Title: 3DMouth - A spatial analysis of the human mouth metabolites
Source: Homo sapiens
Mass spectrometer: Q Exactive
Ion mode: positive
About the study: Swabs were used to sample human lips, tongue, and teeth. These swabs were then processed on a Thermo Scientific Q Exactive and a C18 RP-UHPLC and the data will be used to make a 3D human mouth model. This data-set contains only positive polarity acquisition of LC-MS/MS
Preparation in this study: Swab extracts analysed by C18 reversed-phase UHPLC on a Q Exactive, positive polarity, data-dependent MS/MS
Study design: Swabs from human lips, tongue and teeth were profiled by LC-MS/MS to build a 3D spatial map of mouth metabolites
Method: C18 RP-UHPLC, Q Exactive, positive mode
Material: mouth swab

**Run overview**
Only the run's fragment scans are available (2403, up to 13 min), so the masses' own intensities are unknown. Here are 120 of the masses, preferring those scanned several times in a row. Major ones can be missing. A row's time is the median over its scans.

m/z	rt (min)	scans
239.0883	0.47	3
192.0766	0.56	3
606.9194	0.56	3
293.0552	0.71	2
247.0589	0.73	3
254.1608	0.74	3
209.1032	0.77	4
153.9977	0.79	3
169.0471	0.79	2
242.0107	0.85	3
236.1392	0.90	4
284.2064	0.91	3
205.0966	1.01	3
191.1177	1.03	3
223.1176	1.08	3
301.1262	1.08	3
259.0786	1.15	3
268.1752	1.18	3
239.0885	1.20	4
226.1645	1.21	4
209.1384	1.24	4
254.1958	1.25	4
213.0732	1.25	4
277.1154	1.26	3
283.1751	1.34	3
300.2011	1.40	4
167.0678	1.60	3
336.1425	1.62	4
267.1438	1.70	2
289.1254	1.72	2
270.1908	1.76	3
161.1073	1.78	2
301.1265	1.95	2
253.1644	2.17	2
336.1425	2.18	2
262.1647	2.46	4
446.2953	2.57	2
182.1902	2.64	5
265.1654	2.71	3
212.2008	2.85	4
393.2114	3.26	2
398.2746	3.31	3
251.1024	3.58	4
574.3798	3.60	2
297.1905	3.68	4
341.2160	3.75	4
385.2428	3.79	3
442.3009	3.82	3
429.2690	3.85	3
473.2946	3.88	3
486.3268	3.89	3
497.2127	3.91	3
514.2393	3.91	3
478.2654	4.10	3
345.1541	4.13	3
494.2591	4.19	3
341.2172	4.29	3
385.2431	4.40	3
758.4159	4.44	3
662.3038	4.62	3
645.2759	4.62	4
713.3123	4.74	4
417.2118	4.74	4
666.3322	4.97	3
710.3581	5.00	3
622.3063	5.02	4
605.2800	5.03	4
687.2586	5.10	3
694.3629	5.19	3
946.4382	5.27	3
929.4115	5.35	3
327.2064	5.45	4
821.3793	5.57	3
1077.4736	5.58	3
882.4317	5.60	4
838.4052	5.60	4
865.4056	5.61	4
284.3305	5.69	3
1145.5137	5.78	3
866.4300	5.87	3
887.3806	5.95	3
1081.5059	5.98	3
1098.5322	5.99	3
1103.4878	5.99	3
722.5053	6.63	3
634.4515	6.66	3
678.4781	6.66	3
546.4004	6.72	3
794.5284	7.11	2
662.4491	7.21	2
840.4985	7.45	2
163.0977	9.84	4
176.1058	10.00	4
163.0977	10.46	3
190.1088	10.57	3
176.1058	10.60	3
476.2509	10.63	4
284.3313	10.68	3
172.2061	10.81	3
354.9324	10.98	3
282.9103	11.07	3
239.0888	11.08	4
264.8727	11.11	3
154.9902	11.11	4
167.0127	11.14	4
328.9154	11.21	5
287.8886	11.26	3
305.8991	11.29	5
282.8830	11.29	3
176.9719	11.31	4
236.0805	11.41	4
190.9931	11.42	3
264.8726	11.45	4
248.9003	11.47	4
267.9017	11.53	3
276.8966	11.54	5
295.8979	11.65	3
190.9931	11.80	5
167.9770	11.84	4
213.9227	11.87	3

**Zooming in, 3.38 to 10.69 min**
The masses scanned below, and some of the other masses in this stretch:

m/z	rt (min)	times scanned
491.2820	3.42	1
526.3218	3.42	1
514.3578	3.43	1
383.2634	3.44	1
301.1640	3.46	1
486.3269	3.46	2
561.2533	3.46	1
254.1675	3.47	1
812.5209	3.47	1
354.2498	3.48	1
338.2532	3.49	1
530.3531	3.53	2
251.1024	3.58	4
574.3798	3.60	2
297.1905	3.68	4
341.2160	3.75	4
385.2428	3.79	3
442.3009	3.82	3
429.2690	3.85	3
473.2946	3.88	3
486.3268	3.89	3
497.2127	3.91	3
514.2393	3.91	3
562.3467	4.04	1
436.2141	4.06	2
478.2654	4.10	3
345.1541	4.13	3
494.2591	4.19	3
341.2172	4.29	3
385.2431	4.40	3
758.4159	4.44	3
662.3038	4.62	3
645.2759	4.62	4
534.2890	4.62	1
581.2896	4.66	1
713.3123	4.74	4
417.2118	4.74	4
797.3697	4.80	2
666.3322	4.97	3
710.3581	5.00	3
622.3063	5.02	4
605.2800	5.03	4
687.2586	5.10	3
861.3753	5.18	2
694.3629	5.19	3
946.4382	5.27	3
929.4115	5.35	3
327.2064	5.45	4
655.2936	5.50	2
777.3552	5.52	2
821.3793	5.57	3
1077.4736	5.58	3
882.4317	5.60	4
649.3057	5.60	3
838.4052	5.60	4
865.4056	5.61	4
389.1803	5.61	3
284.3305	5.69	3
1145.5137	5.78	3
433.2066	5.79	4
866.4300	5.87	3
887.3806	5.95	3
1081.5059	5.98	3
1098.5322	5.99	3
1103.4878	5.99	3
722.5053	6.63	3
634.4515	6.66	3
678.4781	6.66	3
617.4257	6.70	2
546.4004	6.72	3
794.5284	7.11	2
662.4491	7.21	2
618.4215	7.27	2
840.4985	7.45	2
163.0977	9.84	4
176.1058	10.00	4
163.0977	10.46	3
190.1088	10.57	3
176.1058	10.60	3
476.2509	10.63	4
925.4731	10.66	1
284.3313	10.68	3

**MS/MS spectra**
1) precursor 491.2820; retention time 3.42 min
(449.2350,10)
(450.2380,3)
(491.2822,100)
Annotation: Likely formula C22H44O10 ([M+Na]+, ion C22H44NaO10+). Estimated probability 0.86. Likely class: Organooxygen compounds. This ion alone may not settle the call.
Assigned peaks: 449.2350 C19H38NaO10+ (loss of C3H6); 491.2822 precursor

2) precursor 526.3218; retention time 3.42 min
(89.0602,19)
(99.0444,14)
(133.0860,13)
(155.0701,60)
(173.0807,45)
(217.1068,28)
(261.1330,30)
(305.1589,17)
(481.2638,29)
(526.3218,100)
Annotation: Best ion formula, uncertain: C24H48NO11+. Estimated probability 0.53.
Assigned peaks: 89.0602 C4H9O2+; 99.0444 C5H7O2+; 173.0807 C8H13O4+; 217.1068 C10H17O5+; 261.1330 C12H21O6+; 305.1589 C14H25O7+; 481.2638 C22H41O11+ (loss of C2H7N); 526.3218 precursor

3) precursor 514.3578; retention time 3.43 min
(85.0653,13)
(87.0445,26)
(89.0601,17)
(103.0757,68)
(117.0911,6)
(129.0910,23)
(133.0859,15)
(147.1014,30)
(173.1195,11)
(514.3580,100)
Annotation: Low-mass fragments fit 89.0601 C4H9O2+, 87.0445 C4H7O2+. Often a marker: 89.0601 (polyethylene glycol unit); isomers are possible. Ranked ion formulas (unconfirmed): C24H52NO10+ 0.37.

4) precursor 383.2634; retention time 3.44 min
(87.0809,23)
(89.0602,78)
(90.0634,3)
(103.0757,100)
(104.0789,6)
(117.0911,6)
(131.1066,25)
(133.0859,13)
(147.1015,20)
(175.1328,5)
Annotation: Tentatively CCCOCCOCCOCCOCCOCCOCCOCCOC (C18H38O8, [M+H]+). Estimated probability 0.52.
Structure candidates for C18H38O8 [M+H]+, most likely first: CCCOCCOCCOCCOCCOCCOCCOCCOC (52%); COCCOCCOCCOCCOCCOCCOCCOC(C)C (13%); not listed (35%)
Assigned peaks: 87.0809 C5H11O+; 89.0602 C4H9O2+; 103.0757 C5H11O2+; 117.0911 C6H13O2+; 131.1066 C7H15O2+; 147.1015 C7H15O3+; 175.1328 C9H19O3+

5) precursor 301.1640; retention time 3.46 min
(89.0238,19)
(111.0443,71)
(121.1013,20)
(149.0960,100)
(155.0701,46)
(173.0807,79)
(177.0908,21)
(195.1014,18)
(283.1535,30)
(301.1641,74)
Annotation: Best ion formula, uncertain: C15H25O6+. Estimated probability 0.60.
Assigned peaks: 89.0238 C3H5O3+; 111.0443 C6H7O2+ (loss of C9H18O4); 121.1013 C9H13+ (loss of C6H12O6); 149.0960 C10H13O+ (loss of C5H12O5); 173.0807 C8H13O4+ (loss of C7H12O2); 195.1014 C11H15O3+ (loss of C4H10O3); 283.1535 C15H23O5+ (loss of H2O); 301.1641 precursor

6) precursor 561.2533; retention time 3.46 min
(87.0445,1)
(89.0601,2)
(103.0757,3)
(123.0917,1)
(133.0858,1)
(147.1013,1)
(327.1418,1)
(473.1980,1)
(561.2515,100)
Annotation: Best ion formula, uncertain: C24H42NaO13+. This ion alone may not settle the call. Estimated probability 0.70.
Assigned peaks: 87.0445 C4H7O2+; 89.0601 C4H9O2+; 103.0757 C5H11O2+; 147.1013 C7H15O3+; 561.2515 precursor

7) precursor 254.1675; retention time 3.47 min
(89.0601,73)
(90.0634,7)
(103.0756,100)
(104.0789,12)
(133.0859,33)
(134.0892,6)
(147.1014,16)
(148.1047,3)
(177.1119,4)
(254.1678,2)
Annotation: Likely 2,5,8,11,14-Pentaoxahexadecan-16-ol, COCCOCCOCCOCCOCCO (C11H24O6, [M+H]+). Estimated probability 0.76. Likely class: Organooxygen compounds. The selected precursor is its M+1 isotope peak.

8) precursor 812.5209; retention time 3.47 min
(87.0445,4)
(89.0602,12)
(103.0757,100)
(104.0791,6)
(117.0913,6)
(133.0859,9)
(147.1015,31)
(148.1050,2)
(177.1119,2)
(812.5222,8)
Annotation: Tentatively COCCOCCOCCOCCOCCOCCOCCOCCOCCOCCOCCOCCOCCOCCOCCOCCOCCOC (C36H74O18, [M+NH4]+). Estimated probability 0.58. Likely class: Organooxygen compounds.
Structure candidates for C36H74O18 [M+NH4]+, most likely first: COCCOCCOCCOCCOCCOCCOCCOCCOCCOCCOCCOCCOCCOCCOCCOCCOCCOC (58%); COCCOCCOCCOCCOCCOCC(COCCOCCOCCOCCOCCOC)OCCOCCOCCOCCOCCOC (5%); not listed (37%)
Assigned peaks: 89.0602 C4H9O2+; 103.0757 C5H11O2+; 117.0913 C6H13O2+; 147.1015 C7H15O3+; 812.5222 precursor

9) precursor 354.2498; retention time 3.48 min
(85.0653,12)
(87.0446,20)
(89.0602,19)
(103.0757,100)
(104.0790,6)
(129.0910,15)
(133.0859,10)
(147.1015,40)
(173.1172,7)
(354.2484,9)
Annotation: Likely formula C16H32O7 ([M+NH4]+, ion C16H36NO7+). Estimated probability 0.88. Likely class: Organooxygen compounds.
Assigned peaks: 85.0653 C5H9O+; 87.0446 C4H7O2+; 89.0602 C4H9O2+; 103.0757 C5H11O2+; 129.0910 C7H13O2+; 147.1015 C7H15O3+; 173.1172 C9H17O3+; 354.2484 precursor

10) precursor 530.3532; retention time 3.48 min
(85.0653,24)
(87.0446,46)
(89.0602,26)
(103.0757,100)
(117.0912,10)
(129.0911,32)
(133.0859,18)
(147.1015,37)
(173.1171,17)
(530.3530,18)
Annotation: Tentatively C=CCOCCOCCOCCOCCOCCOCCOCCOCCOCCOCCOC (C24H48O11, [M+NH4]+). Estimated probability 0.52.
Structure candidates for C24H48O11 [M+NH4]+, most likely first: C=CCOCCOCCOCCOCCOCCOCCOCCOCCOCCOCCOC (52%); C=COCCCOCCOCCOCCOCCOCCOCCOCCOCCOCCOC (3%); not listed (45%)
Assigned peaks: 85.0653 C5H9O+; 87.0446 C4H7O2+; 89.0602 C4H9O2+; 103.0757 C5H11O2+; 117.0912 C6H13O2+; 129.0911 C7H13O2+; 147.1015 C7H15O3+; 173.1171 C9H17O3+; 530.3530 precursor

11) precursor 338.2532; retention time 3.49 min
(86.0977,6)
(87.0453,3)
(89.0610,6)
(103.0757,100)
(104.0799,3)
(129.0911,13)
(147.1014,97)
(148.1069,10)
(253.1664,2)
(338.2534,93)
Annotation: Best ion formula, uncertain: C16H36NO6+. Estimated probability 0.57.
Assigned peaks: 86.0977 C5H12N+; 89.0610 C4H9O2+; 103.0757 C5H11O2+; 129.0911 C7H13O2+; 147.1014 C7H15O3+ (loss of C9H21NO3); 338.2534 precursor

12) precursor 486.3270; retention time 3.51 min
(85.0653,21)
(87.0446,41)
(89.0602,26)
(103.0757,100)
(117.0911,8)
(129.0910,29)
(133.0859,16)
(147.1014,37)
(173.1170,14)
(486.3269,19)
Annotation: Appears at about the same time as scan 1, and the two masses fit one molecule, C22H44O10, as [M+Na]+ there and [M+NH4]+ here. Tentatively C=CCOCCOCCOCCOCCOCCOCCOCCOCCOCCOC (C22H44O10, [M+NH4]+). Estimated probability 0.61. Likely class: Organooxygen compounds.
Structure candidates for C22H44O10 [M+NH4]+, most likely first: C=CCOCCOCCOCCOCCOCCOCCOCCOCCOCCOC (61%); not listed (39%)
Assigned peaks: 85.0653 C5H9O+; 87.0446 C4H7O2+; 89.0602 C4H9O2+; 103.0757 C5H11O2+; 117.0911 C6H13O2+; 129.0910 C7H13O2+; 147.1014 C7H15O3+; 173.1170 C9H17O3+; 486.3269 precursor

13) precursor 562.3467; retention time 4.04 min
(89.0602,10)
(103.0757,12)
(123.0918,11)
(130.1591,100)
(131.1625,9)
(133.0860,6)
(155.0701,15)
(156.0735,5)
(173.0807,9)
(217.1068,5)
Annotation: Low-mass fragments fit 130.1591 C8H20N+, 89.0602 C4H9O2+.

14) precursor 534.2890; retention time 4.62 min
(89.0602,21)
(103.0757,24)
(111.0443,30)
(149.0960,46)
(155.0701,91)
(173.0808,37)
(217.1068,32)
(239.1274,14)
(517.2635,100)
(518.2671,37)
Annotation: Formula only (level 4): ion C21H40N7O9+; adduct uncertain.
Assigned peaks: 89.0602 C4H9O2+; 103.0757 C5H11O2+; 111.0443 C6H7O2+; 149.0960 C10H13O+; 517.2635 C21H37N6O9+ (loss of NH3)

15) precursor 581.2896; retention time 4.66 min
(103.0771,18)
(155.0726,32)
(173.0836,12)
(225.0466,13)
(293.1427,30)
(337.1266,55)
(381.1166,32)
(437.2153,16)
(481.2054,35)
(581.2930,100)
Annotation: Low-mass fragments fit 103.0771 C5H11O2+.

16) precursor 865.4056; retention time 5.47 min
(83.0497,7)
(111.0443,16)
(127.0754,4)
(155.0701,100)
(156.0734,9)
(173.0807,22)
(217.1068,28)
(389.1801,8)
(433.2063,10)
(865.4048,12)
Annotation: Likely formula C40H64O20 ([M+H]+, ion C40H65O20+). Estimated probability 0.81.
Structure candidates for C40H64O20 [M+H]+, most likely first: O=C1CCCCC(=O)OCCOCCOC(=O)CCCCC(=O)OCCOCCOC(=O)CCCCC(=O)OCCOCCOC(=O)CCCCC(=O)OCCOCCO1 (in silico) (20%); not listed (80%)
Assigned peaks: 83.0497 C5H7O+; 111.0443 C6H7O2+; 127.0754 C7H11O2+; 173.0807 C8H13O4+; 217.1068 C10H17O5+; 389.1801 C18H29O9+; 865.4048 precursor

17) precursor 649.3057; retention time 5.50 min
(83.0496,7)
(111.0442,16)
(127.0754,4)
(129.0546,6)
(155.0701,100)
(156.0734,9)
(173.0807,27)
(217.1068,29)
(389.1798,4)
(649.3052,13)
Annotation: Best ion formula, uncertain: C30H49O15+. Estimated probability 0.66.
Structure candidates for C30H48O15 [M+H]+, most likely first: O=C1CCCCC(=O)OCCOCCOC(=O)CCCCC(=O)OCCOCCOC(=O)CCCCC(=O)OCCOCCO1 (in silico) (22%); not listed (78%)
Assigned peaks: 83.0496 C5H7O+; 111.0442 C6H7O2+; 127.0754 C7H11O2+; 129.0546 C6H9O3+; 173.0807 C8H13O4+; 217.1068 C10H17O5+; 389.1798 C18H29O9+; 649.3052 precursor

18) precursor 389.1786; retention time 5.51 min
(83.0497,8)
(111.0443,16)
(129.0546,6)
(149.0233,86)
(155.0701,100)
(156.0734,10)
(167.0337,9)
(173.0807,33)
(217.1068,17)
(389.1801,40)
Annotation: Tentatively 1,4,7,14,17-pentaoxacyclotricosane-8,13,18,23-tetrone, O=C1CCCCC(=O)OCCOC(=O)CCCCC(=O)OCCOCCO1 (C18H28O9, [M+H]+). Estimated probability 0.65.
Structure candidates for C18H28O9 [M+H]+, most likely first: 1,4,7,14,17-pentaoxacyclotricosane-8,13,18,23-tetrone, O=C1CCCCC(=O)OCCOC(=O)CCCCC(=O)OCCOCCO1 (65%); not listed (35%)
Assigned peaks: 83.0497 C5H7O+; 111.0443 C6H7O2+; 129.0546 C6H9O3+; 149.0233 C8H5O3+; 167.0337 C8H7O4+; 173.0807 C8H13O4+; 217.1068 C10H17O5+ (loss of C8H12O4); 389.1801 precursor

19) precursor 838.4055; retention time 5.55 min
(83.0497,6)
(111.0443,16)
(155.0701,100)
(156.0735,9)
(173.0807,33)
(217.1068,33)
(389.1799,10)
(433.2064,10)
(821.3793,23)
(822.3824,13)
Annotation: Likely formula C38H60O19 ([M+NH4]+, ion C38H64NO19+). Estimated probability 0.89.
Assigned peaks: 83.0497 C5H7O+; 111.0443 C6H7O2+; 173.0807 C8H13O4+; 217.1068 C10H17O5+; 389.1799 C18H29O9+; 821.3793 C38H61O19+ (loss of NH3); 822.3824 C37H60NO19+ (loss of CH4)

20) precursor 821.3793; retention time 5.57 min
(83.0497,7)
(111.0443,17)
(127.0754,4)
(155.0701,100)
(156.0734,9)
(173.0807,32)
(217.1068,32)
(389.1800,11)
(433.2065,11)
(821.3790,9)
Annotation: Appears at about the same time as scan 19, and the two masses fit one molecule, C38H60O19, as [M+NH4]+ there and [M+H]+ here. The ion is then C38H61O19+.
Structure candidates for C38H60O19 [M+H]+, most likely first: O=C1CCCCC(=O)OCCOCCOC(=O)CCCCC(=O)OCCOC(=O)CCCCC(=O)OCCOCCOC(=O)CCCCC(=O)OCCOCCO1 (in silico) (18%); not listed (82%)
Assigned peaks: 83.0497 C5H7O+; 111.0443 C6H7O2+; 127.0754 C7H11O2+; 173.0807 C8H13O4+; 217.1068 C10H17O5+; 389.1800 C18H29O9+; 433.2065 C20H33O10+; 821.3790 precursor

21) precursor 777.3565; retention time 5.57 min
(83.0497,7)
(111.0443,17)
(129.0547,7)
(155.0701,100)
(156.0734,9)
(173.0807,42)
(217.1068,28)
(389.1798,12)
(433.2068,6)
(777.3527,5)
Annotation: Best ion formula, uncertain: C36H57O18+. This ion alone may not settle the call. Estimated probability 0.57.
Assigned peaks: 83.0497 C5H7O+; 111.0443 C6H7O2+; 129.0547 C6H9O3+; 173.0807 C8H13O4+; 217.1068 C10H17O5+; 389.1798 C18H29O9+; 433.2068 C20H33O10+; 777.3527 precursor

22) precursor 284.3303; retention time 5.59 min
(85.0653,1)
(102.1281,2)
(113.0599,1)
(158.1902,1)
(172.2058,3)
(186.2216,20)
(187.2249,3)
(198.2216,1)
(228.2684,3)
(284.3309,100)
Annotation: Best ion formula, uncertain: C19H42N+. Estimated probability 0.73.
Assigned peaks: 102.1281 C6H16N+ (loss of C13H26); 158.1902 C10H24N+ (loss of C9H18); 172.2058 C11H26N+ (loss of C8H16); 186.2216 C12H28N+ (loss of C7H14); 198.2216 C13H28N+ (loss of C6H14); 228.2684 C15H34N+ (loss of C4H8); 284.3309 precursor

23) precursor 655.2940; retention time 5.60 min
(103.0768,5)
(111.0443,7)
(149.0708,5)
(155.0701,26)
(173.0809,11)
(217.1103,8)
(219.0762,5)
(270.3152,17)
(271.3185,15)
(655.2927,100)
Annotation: Low-mass fragments fit 103.0768 C5H11O2+.

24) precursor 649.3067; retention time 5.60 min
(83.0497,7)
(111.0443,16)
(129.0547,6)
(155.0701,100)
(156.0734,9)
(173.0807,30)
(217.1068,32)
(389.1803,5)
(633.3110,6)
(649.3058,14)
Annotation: Best ion formula, uncertain: C30H49O15+. Estimated probability 0.66.
Structure candidates for C30H48O15 [M+H]+, most likely first: O=C1CCCCC(=O)OCCOCCOC(=O)CCCCC(=O)OCCOCCOC(=O)CCCCC(=O)OCCOCCO1 (in silico) (22%); not listed (78%)
Assigned peaks: 83.0497 C5H7O+; 111.0443 C6H7O2+; 129.0547 C6H9O3+; 173.0807 C8H13O4+; 217.1068 C10H17O5+; 389.1803 C18H29O9+; 649.3058 precursor

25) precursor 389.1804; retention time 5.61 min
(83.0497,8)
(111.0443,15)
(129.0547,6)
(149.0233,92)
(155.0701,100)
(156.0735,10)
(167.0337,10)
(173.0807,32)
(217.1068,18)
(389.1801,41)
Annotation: Tentatively 1,4,7,14,17-pentaoxacyclotricosane-8,13,18,23-tetrone, O=C1CCCCC(=O)OCCOC(=O)CCCCC(=O)OCCOCCO1 (C18H28O9, [M+H]+). Estimated probability 0.65.
Structure candidates for C18H28O9 [M+H]+, most likely first: 1,4,7,14,17-pentaoxacyclotricosane-8,13,18,23-tetrone, O=C1CCCCC(=O)OCCOC(=O)CCCCC(=O)OCCOCCO1 (65%); not listed (35%)
Assigned peaks: 83.0497 C5H7O+; 111.0443 C6H7O2+; 129.0547 C6H9O3+; 149.0233 C8H5O3+; 167.0337 C8H7O4+; 173.0807 C8H13O4+; 217.1068 C10H17O5+ (loss of C8H12O4); 389.1801 precursor

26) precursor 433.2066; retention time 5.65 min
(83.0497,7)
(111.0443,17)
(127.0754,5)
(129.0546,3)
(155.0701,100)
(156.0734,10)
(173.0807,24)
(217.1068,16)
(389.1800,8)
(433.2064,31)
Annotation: Tentatively 1,4,7,14,17,20-hexaoxacyclohexacosane-8,13,21,26-tetrone, O=C1CCCCC(=O)OCCOCCOC(=O)CCCCC(=O)OCCOCCO1 (C20H32O10, [M+H]+). Estimated probability 0.67. Likely class: Carboxylic acids and derivatives.
Structure candidates for C20H32O10 [M+H]+, most likely first: 1,4,7,14,17,20-hexaoxacyclohexacosane-8,13,21,26-tetrone, O=C1CCCCC(=O)OCCOCCOC(=O)CCCCC(=O)OCCOCCO1 (67%); not listed (33%)
Assigned peaks: 83.0497 C5H7O+; 111.0443 C6H7O2+; 127.0754 C7H11O2+; 173.0807 C8H13O4+; 217.1068 C10H17O5+; 389.1800 C18H29O9+ (loss of C2H4O); 433.2064 precursor

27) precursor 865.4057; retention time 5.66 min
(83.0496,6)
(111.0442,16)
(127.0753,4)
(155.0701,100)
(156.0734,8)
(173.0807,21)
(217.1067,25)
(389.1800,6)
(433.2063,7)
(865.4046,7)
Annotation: Best ion formula, uncertain: C40H65O20+. Estimated probability 0.81.
Assigned peaks: 83.0496 C5H7O+; 111.0442 C6H7O2+; 127.0753 C7H11O2+; 173.0807 C8H13O4+; 217.1067 C10H17O5+; 389.1800 C18H29O9+; 865.4046 precursor

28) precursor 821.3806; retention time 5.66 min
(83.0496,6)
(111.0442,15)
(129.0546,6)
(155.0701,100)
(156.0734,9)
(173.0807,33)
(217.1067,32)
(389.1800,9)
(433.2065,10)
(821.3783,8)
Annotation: Comes out with scan 19, and the two masses fit one molecule, C38H60O19, as [M+NH4]+ there and [M+H]+ here. The ion is then C38H61O19+.
Structure candidates for C38H60O19 [M+H]+, most likely first: O=C1CCCCC(=O)OCCOCCOC(=O)CCCCC(=O)OCCOC(=O)CCCCC(=O)OCCOCCOC(=O)CCCCC(=O)OCCOCCO1 (in silico) (18%); not listed (82%)
Assigned peaks: 83.0496 C5H7O+; 111.0442 C6H7O2+; 129.0546 C6H9O3+; 173.0807 C8H13O4+; 217.1067 C10H17O5+; 389.1800 C18H29O9+; 433.2065 C20H33O10+; 821.3783 precursor

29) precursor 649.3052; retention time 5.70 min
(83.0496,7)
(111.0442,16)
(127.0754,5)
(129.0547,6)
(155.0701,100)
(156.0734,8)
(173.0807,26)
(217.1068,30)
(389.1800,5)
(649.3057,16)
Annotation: Best ion formula, uncertain: C30H49O15+. Estimated probability 0.66.
Structure candidates for C30H48O15 [M+H]+, most likely first: O=C1CCCCC(=O)OCCOCCOC(=O)CCCCC(=O)OCCOCCOC(=O)CCCCC(=O)OCCOCCO1 (in silico) (22%); not listed (78%)
Assigned peaks: 83.0496 C5H7O+; 111.0442 C6H7O2+; 127.0754 C7H11O2+; 129.0547 C6H9O3+; 173.0807 C8H13O4+; 217.1068 C10H17O5+; 389.1800 C18H29O9+; 649.3057 precursor

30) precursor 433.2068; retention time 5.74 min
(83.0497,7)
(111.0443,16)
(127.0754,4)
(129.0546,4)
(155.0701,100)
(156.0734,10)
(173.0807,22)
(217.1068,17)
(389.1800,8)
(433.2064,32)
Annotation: Tentatively 1,4,7,14,17,20-hexaoxacyclohexacosane-8,13,21,26-tetrone, O=C1CCCCC(=O)OCCOCCOC(=O)CCCCC(=O)OCCOCCO1 (C20H32O10, [M+H]+). Estimated probability 0.67.
Structure candidates for C20H32O10 [M+H]+, most likely first: 1,4,7,14,17,20-hexaoxacyclohexacosane-8,13,21,26-tetrone, O=C1CCCCC(=O)OCCOCCOC(=O)CCCCC(=O)OCCOCCO1 (67%); not listed (33%)
Assigned peaks: 83.0497 C5H7O+; 111.0443 C6H7O2+; 127.0754 C7H11O2+; 173.0807 C8H13O4+; 217.1068 C10H17O5+; 389.1800 C18H29O9+ (loss of C2H4O); 433.2064 precursor

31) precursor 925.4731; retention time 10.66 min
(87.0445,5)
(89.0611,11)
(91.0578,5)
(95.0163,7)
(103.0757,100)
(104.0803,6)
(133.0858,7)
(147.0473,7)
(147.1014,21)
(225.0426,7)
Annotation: Low-mass fragments fit 89.0611 C4H9O2+, 87.0445 C4H7O2+.

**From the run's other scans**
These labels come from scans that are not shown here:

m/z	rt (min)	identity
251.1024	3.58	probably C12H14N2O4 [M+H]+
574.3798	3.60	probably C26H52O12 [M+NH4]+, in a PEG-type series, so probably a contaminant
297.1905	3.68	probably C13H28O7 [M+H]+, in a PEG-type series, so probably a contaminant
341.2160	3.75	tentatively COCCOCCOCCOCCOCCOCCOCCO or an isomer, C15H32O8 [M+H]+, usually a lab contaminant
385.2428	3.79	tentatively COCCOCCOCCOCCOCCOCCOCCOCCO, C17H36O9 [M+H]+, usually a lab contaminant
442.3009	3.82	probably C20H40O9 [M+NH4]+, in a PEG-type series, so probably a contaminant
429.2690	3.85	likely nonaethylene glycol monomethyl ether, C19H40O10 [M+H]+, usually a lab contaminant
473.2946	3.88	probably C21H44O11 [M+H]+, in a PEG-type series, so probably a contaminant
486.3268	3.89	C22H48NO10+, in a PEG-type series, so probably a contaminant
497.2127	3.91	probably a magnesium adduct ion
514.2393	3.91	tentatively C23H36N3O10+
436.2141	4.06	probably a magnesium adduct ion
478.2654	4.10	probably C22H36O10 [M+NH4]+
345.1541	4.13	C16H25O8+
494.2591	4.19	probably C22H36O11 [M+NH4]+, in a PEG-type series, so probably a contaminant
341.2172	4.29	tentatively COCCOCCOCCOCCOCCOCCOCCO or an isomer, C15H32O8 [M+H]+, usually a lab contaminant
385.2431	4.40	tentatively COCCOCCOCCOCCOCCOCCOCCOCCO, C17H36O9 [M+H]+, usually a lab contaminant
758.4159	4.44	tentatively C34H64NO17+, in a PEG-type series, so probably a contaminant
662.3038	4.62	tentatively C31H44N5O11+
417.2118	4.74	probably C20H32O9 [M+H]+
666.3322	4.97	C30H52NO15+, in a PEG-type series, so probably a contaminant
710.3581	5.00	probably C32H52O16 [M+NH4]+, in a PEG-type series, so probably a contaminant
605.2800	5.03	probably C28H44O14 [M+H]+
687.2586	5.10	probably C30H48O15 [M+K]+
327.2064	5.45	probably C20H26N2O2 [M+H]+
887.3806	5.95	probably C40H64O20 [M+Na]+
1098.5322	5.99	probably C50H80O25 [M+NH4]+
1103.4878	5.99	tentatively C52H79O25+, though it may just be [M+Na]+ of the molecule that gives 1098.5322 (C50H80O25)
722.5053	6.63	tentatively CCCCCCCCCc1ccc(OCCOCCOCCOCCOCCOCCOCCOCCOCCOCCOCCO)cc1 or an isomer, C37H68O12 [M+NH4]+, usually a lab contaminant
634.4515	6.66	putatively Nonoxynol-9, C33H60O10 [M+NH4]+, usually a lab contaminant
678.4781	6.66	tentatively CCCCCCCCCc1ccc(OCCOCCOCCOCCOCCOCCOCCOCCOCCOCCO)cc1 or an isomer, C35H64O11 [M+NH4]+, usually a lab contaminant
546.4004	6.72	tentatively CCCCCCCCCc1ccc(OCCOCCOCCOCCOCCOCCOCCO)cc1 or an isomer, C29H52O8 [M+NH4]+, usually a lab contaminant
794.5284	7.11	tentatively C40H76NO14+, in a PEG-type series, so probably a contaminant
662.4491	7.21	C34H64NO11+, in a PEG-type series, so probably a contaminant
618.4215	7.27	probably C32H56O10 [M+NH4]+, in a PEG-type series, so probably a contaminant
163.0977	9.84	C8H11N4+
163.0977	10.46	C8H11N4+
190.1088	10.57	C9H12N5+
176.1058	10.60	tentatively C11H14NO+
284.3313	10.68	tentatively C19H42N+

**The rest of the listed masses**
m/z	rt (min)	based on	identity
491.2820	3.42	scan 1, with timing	probably [M+Na]+ of the molecule that gives 486.3269 (tentatively C=CCOCCOCCOCCOCCOCCOCCOCCOCCOCCOC), usually a lab contaminant
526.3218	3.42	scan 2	tentatively C24H48NO11+, in a PEG-type series, so probably a contaminant
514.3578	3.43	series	probably a PEG-type polymer or detergent, in a series with steps of C2H4O
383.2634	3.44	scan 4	tentatively CCCOCCOCCOCCOCCOCCOCCOCCOC, C18H38O8 [M+H]+, usually a lab contaminant
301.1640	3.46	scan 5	tentatively C15H25O6+
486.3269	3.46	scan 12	tentatively C=CCOCCOCCOCCOCCOCCOCCOCCOCCOCCOC, C22H44O10 [M+NH4]+, usually a lab contaminant
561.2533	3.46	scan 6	tentatively C24H42NaO13+
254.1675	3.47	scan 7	perhaps an isotope peak of C11H25O6+
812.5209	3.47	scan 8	tentatively COCCOCCOCCOCCOCCOCCOCCOCCOCCOCCOCCOCCOCCOCCOCCOCCOCCOC, C36H74O18 [M+NH4]+, usually a lab contaminant
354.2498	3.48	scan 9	probably C16H32O7 [M+NH4]+, in a PEG-type series, so probably a contaminant
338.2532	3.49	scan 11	tentatively C16H36NO6+, in a PEG-type series, so probably a contaminant
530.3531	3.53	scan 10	tentatively C=CCOCCOCCOCCOCCOCCOCCOCCOCCOCCOCCOC, C24H48O11 [M+NH4]+, usually a lab contaminant
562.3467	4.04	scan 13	unassigned
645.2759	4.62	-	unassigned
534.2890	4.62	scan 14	C21H40N7O9+
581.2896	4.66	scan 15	unassigned
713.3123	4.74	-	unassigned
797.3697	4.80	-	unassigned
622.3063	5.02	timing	probably [M+NH4]+ of the molecule that gives 605.2800 (C28H44O14)
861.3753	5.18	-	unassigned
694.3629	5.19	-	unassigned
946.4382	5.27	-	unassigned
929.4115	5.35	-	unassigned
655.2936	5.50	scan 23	unassigned
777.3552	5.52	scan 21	tentatively C36H57O18+
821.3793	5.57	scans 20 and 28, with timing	probably [M+H]+ of the molecule that gives 838.4052 (C38H60O19)
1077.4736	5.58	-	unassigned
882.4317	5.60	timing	probably [M+NH4]+ of the molecule that gives 865.4056 (C40H64O20)
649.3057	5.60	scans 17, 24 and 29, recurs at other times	tentatively C30H49O15+ (perhaps background, or a peak's tail)
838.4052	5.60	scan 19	probably C38H60O19 [M+NH4]+
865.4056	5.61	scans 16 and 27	probably C40H64O20 [M+H]+
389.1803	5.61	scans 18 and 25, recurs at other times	tentatively 1,4,7,14,17-pentaoxacyclotricosane-8,13,18,23-tetrone, C18H28O9 [M+H]+, usually a lab contaminant (perhaps background, or a peak's tail)
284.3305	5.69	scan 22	tentatively C19H42N+
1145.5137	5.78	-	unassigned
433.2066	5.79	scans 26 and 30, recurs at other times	tentatively 1,4,7,14,17,20-hexaoxacyclohexacosane-8,13,21,26-tetrone, C20H32O10 [M+H]+, usually a lab contaminant (perhaps background, or a peak's tail)
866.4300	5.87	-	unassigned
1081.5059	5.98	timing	probably [M+H]+ of the molecule that gives 1098.5322 (C50H80O25)
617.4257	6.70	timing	probably [M+H]+ of the molecule that gives 634.4515 (putatively Nonoxynol-9), usually a lab contaminant
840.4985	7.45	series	probably a PEG-type polymer or detergent, in a series with steps of C2H4O
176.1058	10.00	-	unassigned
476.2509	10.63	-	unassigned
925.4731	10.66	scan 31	unassigned

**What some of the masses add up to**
- At 3.46 min, 2 masses probably come from one molecule, tentatively C=CCOCCOCCOCCOCCOCCOCCOCCOCCOCCOC (C22H44O10), usually a lab contaminant: 486.3269 [M+NH4]+ and 491.2820 [M+Na]+.
- At 5.03 min, 2 masses probably come from one molecule, C28H44O14: 605.2800 [M+H]+ and 622.3063 [M+NH4]+.
- At 5.60 min, 2 masses probably come from one molecule, C38H60O19: 838.4052 [M+NH4]+ and 821.3793 [M+H]+.
- At 5.61 min, 2 masses probably come from one molecule, C40H64O20: 865.4056 [M+H]+ and 882.4317 [M+NH4]+.
- At 5.99 min, 2 masses probably come from one molecule, C50H80O25: 1098.5322 [M+NH4]+ and 1081.5059 [M+H]+.
- At 6.66 min, 2 masses probably come from one molecule, putatively Nonoxynol-9 (C33H60O10), usually a lab contaminant: 634.4515 [M+NH4]+ and 617.4257 [M+H]+.